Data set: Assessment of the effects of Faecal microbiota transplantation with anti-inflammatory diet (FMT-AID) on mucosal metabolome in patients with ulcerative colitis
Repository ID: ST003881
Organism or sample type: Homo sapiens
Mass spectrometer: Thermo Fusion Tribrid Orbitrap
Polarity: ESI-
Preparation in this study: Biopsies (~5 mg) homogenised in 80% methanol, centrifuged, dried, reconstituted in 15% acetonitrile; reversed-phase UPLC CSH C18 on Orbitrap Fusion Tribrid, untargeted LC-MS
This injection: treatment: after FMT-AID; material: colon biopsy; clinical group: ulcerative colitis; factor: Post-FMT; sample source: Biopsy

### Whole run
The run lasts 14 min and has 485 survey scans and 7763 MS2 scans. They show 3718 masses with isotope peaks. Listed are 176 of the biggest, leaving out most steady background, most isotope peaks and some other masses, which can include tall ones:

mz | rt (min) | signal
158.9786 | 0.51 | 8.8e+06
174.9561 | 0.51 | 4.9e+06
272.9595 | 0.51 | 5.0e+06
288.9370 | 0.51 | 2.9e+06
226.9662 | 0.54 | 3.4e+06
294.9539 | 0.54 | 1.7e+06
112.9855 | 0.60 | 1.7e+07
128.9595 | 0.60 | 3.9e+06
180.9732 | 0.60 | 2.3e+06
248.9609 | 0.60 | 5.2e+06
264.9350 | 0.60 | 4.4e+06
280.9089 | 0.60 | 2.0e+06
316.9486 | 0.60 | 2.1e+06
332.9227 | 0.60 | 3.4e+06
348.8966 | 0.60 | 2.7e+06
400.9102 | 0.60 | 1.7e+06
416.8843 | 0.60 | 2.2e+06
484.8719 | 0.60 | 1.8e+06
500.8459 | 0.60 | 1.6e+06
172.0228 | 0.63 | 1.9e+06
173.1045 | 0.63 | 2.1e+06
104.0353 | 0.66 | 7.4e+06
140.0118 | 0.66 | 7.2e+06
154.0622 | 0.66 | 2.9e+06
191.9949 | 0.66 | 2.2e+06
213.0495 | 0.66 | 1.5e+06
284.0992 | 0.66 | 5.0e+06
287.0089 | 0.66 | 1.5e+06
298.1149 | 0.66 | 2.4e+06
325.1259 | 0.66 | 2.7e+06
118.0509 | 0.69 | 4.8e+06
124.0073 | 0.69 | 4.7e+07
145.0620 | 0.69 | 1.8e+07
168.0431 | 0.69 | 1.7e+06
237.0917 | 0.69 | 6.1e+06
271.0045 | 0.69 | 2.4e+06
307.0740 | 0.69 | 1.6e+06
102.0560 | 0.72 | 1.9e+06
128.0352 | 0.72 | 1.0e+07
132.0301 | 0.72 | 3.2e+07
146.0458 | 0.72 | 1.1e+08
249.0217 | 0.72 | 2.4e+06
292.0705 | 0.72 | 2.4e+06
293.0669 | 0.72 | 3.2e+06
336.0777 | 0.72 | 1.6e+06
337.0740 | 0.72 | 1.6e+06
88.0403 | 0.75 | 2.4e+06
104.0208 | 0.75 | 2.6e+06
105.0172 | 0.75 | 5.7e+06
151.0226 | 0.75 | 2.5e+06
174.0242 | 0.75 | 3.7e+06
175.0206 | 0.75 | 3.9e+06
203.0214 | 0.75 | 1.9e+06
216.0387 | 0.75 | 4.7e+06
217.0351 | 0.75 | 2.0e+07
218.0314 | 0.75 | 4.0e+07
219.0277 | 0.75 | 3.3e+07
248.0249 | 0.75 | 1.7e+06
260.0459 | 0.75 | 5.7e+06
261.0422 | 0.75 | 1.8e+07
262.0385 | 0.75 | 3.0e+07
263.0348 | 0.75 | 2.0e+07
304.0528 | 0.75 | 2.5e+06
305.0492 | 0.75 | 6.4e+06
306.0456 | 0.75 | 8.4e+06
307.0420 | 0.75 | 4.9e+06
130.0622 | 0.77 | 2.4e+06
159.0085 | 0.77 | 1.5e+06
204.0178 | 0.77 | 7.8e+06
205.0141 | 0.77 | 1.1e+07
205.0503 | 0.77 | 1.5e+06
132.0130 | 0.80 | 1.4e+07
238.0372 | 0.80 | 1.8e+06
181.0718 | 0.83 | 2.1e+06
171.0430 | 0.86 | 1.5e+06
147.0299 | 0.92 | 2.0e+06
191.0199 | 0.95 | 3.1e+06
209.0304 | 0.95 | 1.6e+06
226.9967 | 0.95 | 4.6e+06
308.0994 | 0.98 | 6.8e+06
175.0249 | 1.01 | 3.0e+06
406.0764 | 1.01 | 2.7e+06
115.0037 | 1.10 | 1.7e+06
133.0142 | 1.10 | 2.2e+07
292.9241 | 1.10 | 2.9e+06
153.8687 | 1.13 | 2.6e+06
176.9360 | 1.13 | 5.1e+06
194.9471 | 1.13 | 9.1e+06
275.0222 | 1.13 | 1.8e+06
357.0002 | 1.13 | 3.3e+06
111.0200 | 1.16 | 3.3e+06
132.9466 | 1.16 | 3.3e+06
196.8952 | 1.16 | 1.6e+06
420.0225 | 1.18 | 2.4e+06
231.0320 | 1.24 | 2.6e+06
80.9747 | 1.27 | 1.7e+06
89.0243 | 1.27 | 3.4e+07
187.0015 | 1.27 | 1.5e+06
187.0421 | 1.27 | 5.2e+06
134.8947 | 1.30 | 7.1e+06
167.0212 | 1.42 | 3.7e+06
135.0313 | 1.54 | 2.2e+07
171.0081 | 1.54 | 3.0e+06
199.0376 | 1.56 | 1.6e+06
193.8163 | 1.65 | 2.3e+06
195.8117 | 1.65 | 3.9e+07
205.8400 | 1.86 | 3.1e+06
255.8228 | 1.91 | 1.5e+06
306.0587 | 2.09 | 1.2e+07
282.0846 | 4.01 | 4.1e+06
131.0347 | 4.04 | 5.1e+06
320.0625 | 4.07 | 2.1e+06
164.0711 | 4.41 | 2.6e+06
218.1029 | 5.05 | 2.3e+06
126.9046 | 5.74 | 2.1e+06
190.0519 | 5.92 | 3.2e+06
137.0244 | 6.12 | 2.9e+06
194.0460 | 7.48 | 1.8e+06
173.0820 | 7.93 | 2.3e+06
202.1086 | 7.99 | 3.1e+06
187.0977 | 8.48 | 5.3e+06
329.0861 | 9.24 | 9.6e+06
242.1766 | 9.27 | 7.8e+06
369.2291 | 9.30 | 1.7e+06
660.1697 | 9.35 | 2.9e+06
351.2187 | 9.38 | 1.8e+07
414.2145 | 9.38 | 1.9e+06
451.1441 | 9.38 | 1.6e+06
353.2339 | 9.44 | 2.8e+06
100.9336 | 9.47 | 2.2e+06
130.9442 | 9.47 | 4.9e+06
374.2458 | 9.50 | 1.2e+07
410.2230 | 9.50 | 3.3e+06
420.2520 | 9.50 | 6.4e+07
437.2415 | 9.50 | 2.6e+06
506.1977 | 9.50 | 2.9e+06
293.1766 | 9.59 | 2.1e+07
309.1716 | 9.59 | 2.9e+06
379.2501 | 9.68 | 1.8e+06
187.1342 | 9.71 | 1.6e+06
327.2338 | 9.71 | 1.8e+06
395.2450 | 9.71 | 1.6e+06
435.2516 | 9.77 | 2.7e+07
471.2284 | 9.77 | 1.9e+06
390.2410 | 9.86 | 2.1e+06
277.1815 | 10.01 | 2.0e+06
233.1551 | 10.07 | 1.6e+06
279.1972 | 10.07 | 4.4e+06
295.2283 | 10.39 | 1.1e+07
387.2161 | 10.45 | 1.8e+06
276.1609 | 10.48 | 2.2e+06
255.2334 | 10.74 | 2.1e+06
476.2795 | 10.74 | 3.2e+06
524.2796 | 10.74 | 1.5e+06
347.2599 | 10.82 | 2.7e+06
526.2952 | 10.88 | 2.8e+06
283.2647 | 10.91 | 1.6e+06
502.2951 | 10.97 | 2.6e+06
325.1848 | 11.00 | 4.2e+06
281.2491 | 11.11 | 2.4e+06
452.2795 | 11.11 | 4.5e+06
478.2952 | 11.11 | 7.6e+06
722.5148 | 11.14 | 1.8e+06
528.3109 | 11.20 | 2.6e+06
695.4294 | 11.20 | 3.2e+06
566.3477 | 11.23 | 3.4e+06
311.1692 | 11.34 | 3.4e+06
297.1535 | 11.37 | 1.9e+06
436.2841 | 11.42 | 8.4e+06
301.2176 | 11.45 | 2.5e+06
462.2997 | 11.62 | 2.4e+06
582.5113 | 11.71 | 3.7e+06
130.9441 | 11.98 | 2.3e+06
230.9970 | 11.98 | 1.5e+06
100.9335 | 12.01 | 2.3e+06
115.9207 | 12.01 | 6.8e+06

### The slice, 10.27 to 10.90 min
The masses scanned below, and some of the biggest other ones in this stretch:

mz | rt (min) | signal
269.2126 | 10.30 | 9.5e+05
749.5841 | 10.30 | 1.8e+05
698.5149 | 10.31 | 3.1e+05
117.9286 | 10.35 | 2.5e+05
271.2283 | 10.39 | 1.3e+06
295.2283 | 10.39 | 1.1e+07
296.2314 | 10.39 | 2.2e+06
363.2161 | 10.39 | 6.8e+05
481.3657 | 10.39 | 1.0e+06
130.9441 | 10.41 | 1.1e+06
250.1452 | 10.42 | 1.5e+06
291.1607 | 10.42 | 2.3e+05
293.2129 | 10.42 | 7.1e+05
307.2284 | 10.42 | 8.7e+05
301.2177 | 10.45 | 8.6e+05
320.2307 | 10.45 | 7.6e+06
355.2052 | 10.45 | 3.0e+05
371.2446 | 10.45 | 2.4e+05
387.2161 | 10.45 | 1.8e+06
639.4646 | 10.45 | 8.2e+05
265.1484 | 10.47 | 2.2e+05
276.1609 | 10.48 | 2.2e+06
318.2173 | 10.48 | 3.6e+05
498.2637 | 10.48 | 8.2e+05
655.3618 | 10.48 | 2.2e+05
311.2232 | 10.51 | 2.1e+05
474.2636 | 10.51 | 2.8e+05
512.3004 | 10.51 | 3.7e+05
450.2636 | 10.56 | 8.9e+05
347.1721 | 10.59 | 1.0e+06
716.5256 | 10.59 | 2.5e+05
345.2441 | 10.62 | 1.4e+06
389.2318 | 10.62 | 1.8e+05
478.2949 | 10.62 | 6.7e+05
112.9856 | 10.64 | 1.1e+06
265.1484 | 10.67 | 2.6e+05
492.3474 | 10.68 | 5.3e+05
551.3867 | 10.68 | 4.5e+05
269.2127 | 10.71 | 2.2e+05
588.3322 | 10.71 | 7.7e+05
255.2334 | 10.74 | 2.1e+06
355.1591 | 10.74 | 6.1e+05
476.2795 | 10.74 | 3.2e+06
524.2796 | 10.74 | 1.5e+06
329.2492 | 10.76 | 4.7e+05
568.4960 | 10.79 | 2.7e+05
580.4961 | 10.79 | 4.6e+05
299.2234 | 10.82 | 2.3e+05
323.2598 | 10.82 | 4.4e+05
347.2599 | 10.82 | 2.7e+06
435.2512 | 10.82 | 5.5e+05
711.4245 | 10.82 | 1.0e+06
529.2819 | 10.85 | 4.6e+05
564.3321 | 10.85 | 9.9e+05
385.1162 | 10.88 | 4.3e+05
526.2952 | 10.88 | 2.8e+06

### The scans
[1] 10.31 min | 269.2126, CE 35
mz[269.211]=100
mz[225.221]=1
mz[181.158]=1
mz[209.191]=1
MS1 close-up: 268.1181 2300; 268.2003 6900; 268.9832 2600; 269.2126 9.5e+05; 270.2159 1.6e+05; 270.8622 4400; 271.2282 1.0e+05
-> Composition C16H29O3-; not identified further. May be an in-source fragment. (p = 0.98).
Assigned peaks:
181.158 = C12H21O- (loss of C4H8O2)
209.191 = C14H25O- (loss of C2H4O2)
225.221 = C15H29O- (loss of CO2)
269.211 = C16H29O3- (precursor)

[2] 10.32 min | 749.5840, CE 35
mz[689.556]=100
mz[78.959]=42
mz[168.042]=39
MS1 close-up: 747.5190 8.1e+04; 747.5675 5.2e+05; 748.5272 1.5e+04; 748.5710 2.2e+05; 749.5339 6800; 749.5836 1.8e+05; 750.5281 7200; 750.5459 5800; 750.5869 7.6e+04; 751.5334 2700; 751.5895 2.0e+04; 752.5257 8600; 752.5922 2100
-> SM 34:0;O2, C39H81N2O6P, [M+HCOO]-; sphingomyelin by its class-specific fragments.
Assigned peaks:
78.959 = O3P-
168.042 = C4H11NO4P-
689.556 = C38H78N2O6P- (loss of C2H4O2)

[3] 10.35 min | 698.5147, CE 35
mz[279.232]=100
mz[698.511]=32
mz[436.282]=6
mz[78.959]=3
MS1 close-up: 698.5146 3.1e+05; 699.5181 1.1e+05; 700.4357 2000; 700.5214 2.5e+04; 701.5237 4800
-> Likely formula C39H74NO7P ([M-H]-, ion C39H73NO7P-). (p = 1.00). Class: Glycerophospholipids.
Assigned peaks:
279.232 = C18H31O2-
436.282 = C21H43NO6P-
698.511 = C39H73NO7P- (precursor)

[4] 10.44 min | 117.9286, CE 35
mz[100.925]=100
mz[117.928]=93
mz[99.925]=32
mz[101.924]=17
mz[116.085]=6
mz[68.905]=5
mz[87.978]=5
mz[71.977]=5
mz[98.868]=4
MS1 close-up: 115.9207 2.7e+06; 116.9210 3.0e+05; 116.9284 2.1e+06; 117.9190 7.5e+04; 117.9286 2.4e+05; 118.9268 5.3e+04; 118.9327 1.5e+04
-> Likely inorganic or metal-containing ion. This scan alone may not settle the call. (p = 0.78)

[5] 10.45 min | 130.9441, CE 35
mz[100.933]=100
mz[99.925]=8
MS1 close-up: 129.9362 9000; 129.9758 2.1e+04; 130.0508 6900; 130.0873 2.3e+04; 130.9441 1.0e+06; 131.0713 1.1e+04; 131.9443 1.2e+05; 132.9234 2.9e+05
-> Likely inorganic or metal-containing ion. (p = 0.80)

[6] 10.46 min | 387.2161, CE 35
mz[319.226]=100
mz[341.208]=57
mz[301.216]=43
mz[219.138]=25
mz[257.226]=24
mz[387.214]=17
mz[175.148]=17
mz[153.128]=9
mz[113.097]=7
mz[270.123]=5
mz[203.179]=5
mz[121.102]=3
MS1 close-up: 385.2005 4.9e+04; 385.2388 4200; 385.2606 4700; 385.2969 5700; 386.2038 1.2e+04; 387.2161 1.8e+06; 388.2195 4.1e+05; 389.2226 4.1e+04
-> Tentative composition C21H32NaO5-. Another ion of the same compound would help confirm this. (p = 0.77).
Assigned peaks:
113.097 = C7H13O-
153.128 = C10H17O-
175.148 = C13H19-
203.179 = C15H23- (loss of C6H9NaO5)
219.138 = C14H19O2- (loss of C7H13NaO3)
257.226 = C19H29- (loss of C2H3NaO5)
301.216 = C20H29O2- (loss of CH3NaO3)
319.226 = C20H31O3- (loss of CHNaO2)
341.208 = C20H30NaO3- (loss of CH2O2)
387.214 = C21H32NaO5- (precursor)

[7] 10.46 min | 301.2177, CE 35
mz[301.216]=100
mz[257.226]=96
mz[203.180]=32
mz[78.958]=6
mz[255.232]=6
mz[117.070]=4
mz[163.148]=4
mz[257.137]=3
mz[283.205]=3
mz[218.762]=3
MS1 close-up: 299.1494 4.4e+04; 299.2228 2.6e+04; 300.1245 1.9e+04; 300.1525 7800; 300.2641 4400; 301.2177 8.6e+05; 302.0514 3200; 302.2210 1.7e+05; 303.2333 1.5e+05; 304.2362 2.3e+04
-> Composition C20H29O2-; not identified further. (p = 1.00). Class: Fatty Acyls. May be an in-source fragment.
Assigned peaks:
117.070 = C9H9- (loss of C11H20O2)
203.180 = C15H23- (loss of C5H6O2)
257.226 = C19H29- (loss of CO2)
301.216 = C20H29O2- (precursor)

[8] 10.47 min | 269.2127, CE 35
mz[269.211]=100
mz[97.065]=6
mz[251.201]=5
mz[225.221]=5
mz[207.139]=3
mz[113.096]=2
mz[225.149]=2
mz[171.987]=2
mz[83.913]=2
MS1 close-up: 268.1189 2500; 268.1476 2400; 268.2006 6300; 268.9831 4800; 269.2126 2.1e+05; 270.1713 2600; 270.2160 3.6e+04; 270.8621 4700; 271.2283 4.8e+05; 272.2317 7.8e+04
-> [M-H]- of C16H30O3; best candidate, uncertain: 7-Keto palmitic acid, CCCCCCCCCC(=O)CCCCCC(=O)O. (p = 0.50). Class: Fatty Acyls.
Assigned peaks:
97.065 = C6H9O- (loss of C10H20O2)
113.096 = C7H13O- (loss of C9H16O2)
207.139 = C13H19O2-
225.149 = C13H21O3- (loss of C3H8)
225.221 = C15H29O- (loss of CO2)
251.201 = C16H27O2- (loss of H2O)
269.211 = C16H29O3- (precursor)
Structure candidates for C16H30O3 [M-H]-, most likely first:
0.50 7-Keto palmitic acid, CCCCCCCCCC(=O)CCCCCC(=O)O
0.04 11-Oxohexadecanoic acid, CCCCCC(=O)CCCCCCCCCC(=O)O
0.46 something else

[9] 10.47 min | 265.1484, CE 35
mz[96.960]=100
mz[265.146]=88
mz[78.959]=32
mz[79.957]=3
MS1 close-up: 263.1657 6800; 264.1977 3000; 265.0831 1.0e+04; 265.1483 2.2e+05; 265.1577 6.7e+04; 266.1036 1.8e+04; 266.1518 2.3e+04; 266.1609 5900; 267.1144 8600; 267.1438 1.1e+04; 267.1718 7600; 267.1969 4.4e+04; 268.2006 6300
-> Likely Dodecyl sulfate, CCCCCCCCCCCCOS(=O)(=O)O or a close isomer (C12H26O4S, [M-H]-). (p = 0.81). Class: Organic sulfuric acids and derivatives.
Assigned peaks:
96.960 = HO4S- (loss of C12H24)
265.146 = C12H25O4S- (precursor)

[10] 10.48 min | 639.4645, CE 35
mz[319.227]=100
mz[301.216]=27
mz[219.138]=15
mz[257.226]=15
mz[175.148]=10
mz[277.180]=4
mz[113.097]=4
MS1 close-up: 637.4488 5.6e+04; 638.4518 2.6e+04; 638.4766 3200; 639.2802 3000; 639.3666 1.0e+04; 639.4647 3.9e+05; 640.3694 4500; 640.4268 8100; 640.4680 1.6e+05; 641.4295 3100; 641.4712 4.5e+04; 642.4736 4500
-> Composition C40H63O6-; not identified further. (p = 1.00). Class: Fatty Acyls.
Assigned peaks:
175.148 = C13H19-
219.138 = C14H19O2-
257.226 = C19H29-
301.216 = C20H29O2-
319.227 = C20H31O3-

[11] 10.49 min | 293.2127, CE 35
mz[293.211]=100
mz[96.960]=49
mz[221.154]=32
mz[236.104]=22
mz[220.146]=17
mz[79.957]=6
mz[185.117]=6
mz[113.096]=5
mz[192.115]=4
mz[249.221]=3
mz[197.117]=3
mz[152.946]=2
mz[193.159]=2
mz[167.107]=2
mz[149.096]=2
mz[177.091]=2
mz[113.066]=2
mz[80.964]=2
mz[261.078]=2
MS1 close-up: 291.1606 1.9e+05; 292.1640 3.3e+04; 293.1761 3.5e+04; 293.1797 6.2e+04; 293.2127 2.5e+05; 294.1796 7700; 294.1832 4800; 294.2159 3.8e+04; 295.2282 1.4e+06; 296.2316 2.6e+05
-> Likely formula C18H30O3 ([M-H]-, ion C18H29O3-).

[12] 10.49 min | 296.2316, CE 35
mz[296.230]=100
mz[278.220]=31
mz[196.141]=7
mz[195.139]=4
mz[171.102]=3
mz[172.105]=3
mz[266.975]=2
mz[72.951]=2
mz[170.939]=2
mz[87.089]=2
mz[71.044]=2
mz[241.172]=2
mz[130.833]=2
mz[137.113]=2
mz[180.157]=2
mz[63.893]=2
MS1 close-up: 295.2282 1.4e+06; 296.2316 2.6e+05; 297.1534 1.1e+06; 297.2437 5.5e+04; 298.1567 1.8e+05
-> Composition C18H31O3-; not identified further. What was isolated is the M+1 isotope of that ion.

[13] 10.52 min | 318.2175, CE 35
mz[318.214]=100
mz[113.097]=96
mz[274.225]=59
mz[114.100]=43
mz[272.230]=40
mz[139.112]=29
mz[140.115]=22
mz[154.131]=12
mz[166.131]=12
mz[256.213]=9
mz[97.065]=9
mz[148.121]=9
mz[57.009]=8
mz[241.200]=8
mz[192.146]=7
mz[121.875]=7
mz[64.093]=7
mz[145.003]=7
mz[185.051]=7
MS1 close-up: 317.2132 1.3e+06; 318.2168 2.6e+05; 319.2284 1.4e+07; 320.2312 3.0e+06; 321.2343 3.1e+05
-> Precursor loses CO2 to 274.225.

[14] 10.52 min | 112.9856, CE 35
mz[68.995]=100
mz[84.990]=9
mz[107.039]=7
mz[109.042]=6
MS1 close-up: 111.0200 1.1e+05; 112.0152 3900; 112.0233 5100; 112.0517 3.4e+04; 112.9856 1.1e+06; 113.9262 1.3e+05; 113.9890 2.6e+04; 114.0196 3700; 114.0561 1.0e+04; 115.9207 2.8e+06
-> Likely Trifluoroacetic acid, O=C(O)C(F)(F)F (C2HF3O2, [M-H]-). (p = 0.81).
Assigned peaks:
68.995 = CF3- (loss of CO2)
84.990 = CF3O- (loss of CO)
Structure candidates for C2HF3O2 [M-H]-, most likely first:
0.81 Trifluoroacetic acid, O=C(O)C(F)(F)F
0.19 something else

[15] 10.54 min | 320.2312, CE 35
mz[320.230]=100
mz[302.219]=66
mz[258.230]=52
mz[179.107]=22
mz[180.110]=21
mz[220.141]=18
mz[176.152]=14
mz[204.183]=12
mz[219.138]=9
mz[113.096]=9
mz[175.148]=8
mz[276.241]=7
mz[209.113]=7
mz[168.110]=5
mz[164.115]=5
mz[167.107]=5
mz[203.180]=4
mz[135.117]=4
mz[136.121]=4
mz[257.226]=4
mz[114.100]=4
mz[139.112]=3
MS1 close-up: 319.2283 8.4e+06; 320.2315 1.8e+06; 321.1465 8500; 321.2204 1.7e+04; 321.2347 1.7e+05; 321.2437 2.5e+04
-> Composition C20H31O3-; not identified further. What was isolated is the M+1 isotope of that ion.

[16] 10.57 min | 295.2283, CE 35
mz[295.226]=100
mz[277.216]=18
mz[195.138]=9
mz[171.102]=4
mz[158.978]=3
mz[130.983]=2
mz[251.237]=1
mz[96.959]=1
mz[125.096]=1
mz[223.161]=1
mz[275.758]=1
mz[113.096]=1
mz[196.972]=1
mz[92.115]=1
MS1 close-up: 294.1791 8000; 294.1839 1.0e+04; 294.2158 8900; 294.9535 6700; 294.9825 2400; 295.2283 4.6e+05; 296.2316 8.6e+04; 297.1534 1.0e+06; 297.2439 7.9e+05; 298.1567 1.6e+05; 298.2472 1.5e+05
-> Tentatively the lipid FA 18:2;O (C18H32O3, [M-H]-). (p = 0.56).
Assigned peaks:
113.096 = C7H13O- (loss of C11H18O2)
125.096 = C8H13O- (loss of C10H18O2)
171.102 = C9H15O3- (loss of C9H16)
195.138 = C12H19O2- (loss of C6H12O)
251.237 = C17H31O- (loss of CO2)
277.216 = C18H29O2- (loss of H2O)
295.226 = C18H31O3- (precursor)

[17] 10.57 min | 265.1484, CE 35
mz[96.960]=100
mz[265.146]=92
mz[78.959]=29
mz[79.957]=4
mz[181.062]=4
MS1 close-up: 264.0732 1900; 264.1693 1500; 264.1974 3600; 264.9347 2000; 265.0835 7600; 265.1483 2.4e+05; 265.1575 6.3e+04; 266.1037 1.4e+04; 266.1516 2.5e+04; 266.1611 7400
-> Likely Dodecyl sulfate, CCCCCCCCCCCCOS(=O)(=O)O or a close isomer (C12H26O4S, [M-H]-). (p = 0.81). Class: Organic sulfuric acids and derivatives.
Assigned peaks:
96.960 = HO4S- (loss of C12H24)
265.146 = C12H25O4S- (precursor)

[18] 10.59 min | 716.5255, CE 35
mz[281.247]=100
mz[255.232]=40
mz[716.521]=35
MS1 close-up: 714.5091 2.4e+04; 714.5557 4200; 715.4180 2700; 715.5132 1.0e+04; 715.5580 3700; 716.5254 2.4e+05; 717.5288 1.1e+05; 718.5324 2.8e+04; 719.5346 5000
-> Level 3: PE 16:0_18:1 | C39H76NO8P | [M-H]-.
Assigned peaks:
255.232 = C16H31O2-
281.247 = C18H33O2-
716.521 = C39H75NO8P- (precursor)

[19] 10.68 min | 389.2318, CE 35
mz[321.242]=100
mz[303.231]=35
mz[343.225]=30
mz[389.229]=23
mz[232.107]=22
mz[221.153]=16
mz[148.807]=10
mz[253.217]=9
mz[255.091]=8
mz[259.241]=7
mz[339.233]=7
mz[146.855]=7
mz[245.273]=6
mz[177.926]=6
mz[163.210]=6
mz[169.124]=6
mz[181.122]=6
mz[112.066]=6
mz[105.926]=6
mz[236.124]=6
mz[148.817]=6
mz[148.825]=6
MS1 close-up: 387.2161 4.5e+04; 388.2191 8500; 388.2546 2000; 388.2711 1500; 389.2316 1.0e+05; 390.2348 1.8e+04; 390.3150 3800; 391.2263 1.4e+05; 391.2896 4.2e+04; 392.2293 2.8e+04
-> Tentative composition C21H34NaO5-. Another ion of the same compound would help confirm this. (p = 0.82).
Assigned peaks:
181.122 = C11H17O2-
221.153 = C14H21O2- (loss of C7H13NaO3)
232.107 = C12H17NaO3-•
253.217 = C16H29O2- (loss of C5H5NaO3)
259.241 = C19H31- (loss of C2H3NaO5)
303.231 = C20H31O2- (loss of CH3NaO3)
321.242 = C20H33O3- (loss of CHNaO2)
343.225 = C20H32NaO3- (loss of CH2O2)
389.229 = C21H34NaO5- (precursor)

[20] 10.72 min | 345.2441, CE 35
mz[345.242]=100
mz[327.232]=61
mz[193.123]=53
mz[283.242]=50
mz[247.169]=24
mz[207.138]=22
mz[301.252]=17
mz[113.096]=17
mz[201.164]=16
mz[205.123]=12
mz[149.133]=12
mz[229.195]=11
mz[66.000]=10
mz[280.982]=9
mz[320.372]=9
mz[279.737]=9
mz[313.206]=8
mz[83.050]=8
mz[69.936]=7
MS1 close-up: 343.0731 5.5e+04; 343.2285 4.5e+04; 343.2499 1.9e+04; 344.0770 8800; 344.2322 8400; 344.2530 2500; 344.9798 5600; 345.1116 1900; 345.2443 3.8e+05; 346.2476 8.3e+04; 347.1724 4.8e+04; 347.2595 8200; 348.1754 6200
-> [M-H]- of FA 22:5;O, C22H34O3. (p = 0.92).
Assigned peaks:
83.050 = C5H7O-
113.096 = C7H13O-
149.133 = C11H17- (loss of C11H16O3)
193.123 = C12H17O2- (loss of C10H16O)
201.164 = C15H21- (loss of C7H12O3)
205.123 = C13H17O2- (loss of C9H16O)
207.138 = C13H19O2- (loss of C9H14O)
229.195 = C17H25- (loss of C5H8O3)
247.169 = C16H23O2- (loss of C6H10O)
283.242 = C21H31- (loss of CH2O3)
301.252 = C21H33O- (loss of CO2)
327.232 = C22H31O2- (loss of H2O)
345.242 = C22H33O3- (precursor)

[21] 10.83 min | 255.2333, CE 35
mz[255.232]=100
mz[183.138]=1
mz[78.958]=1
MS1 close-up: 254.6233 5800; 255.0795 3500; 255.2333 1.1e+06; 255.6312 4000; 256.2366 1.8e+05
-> Tentative composition C16H31O2-. This scan alone may not settle the call. (p = 0.90).
Assigned peaks:
183.138 = C11H19O2- (loss of C5H12)
255.232 = C16H31O2- (precursor)

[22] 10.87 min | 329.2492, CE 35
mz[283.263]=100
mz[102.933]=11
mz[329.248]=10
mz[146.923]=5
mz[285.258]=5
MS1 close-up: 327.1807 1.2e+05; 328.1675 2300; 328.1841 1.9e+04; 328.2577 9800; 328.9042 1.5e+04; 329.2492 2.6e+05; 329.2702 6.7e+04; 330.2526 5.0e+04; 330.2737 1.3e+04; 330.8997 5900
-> Tentative composition C22H33O2-. Much of the strong signal is not assigned to this ion.

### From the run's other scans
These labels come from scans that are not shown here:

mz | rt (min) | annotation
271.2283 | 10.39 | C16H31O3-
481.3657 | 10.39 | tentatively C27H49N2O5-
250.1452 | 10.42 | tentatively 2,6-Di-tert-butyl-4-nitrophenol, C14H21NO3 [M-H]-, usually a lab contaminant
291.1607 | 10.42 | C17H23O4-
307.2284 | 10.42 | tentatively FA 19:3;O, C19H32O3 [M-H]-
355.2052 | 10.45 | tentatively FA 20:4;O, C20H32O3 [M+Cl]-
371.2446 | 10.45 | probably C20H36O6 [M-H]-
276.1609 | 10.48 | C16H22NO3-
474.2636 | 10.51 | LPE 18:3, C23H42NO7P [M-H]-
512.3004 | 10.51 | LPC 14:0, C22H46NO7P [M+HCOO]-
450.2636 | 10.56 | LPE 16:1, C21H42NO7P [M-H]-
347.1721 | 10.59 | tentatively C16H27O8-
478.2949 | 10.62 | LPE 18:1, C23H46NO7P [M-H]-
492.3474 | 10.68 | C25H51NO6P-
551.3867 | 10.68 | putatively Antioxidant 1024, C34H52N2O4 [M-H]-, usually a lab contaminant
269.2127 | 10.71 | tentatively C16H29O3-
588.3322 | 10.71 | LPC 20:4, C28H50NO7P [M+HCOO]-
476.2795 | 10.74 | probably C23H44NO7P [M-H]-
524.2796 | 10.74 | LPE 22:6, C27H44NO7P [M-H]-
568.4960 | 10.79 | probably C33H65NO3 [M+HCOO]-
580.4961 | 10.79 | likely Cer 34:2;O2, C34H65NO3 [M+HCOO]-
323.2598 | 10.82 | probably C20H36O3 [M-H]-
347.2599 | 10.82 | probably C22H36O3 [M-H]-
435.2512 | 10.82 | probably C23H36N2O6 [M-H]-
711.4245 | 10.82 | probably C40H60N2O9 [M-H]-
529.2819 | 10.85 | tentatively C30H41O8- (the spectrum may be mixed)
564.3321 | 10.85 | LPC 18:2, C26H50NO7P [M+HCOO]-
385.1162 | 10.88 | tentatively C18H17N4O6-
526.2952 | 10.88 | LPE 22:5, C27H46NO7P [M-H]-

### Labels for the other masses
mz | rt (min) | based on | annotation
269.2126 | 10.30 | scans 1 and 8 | tentatively 7-Keto palmitic acid, C16H30O3 [M-H]-
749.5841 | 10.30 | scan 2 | SM 34:0;O2, C39H81N2O6P [M+HCOO]-
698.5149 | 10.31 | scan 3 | probably C39H74NO7P [M-H]-
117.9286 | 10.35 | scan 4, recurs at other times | probably an inorganic or metal-containing ion (perhaps background, or a peak's tail)
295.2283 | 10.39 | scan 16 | tentatively FA 18:2;O, C18H32O3 [M-H]-
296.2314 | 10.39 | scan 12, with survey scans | probably an isotope peak of 295.2283
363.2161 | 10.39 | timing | probably [M-H+HCOONa]- of the molecule that gives 295.2283 (tentatively FA 18:2;O)
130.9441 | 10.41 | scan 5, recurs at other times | probably an inorganic or metal-containing ion (perhaps background, or a peak's tail)
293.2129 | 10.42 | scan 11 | probably C18H30O3 [M-H]-
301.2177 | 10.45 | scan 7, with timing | probably [M-H-H2O]- of the molecule that gives 355.2052 (tentatively FA 20:4;O)
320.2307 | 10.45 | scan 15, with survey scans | probably an isotope peak of 319.2285
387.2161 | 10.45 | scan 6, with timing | probably [M-H+HCOONa]- of the molecule that gives 355.2052 (tentatively FA 20:4;O)
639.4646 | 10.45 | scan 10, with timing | probably [2M-H]- of the molecule that gives 355.2052 (tentatively FA 20:4;O)
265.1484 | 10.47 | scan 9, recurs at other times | likely Dodecyl sulfate or an isomer, C12H26O4S [M-H]-, usually a lab contaminant (perhaps background, or a peak's tail)
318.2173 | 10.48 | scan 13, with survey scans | probably an isotope peak of 317.2135
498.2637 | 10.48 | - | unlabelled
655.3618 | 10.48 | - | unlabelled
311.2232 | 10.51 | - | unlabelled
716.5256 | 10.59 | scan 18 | PE 16:0_18:1, C39H76NO8P [M-H]-
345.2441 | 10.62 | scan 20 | FA 22:5;O, C22H34O3 [M-H]-
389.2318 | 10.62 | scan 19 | tentatively C21H34NaO5-
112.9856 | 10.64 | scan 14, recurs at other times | likely Trifluoroacetic acid, C2HF3O2 [M-H]-, usually a lab contaminant (perhaps background, or a peak's tail)
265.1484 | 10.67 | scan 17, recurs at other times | likely Dodecyl sulfate or an isomer, C12H26O4S [M-H]-, usually a lab contaminant (perhaps background, or a peak's tail)
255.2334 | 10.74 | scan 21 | tentatively C16H31O2-
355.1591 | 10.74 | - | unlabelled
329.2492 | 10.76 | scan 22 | tentatively C22H33O2- (the spectrum may be mixed)
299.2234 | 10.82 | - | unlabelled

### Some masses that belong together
- At 10.39 min, 2 masses probably come from one molecule, tentatively FA 18:2;O (C18H32O3): 295.2283 [M-H]- and 363.2161 [M-H+HCOONa]-.
- At 10.45 min, 4 masses probably come from one molecule, tentatively FA 20:4;O (C20H32O3): 355.2052 [M+Cl]-, 387.2161 [M-H+HCOONa]-, 301.2177 [M-H-H2O]- and 639.4646 [2M-H]-.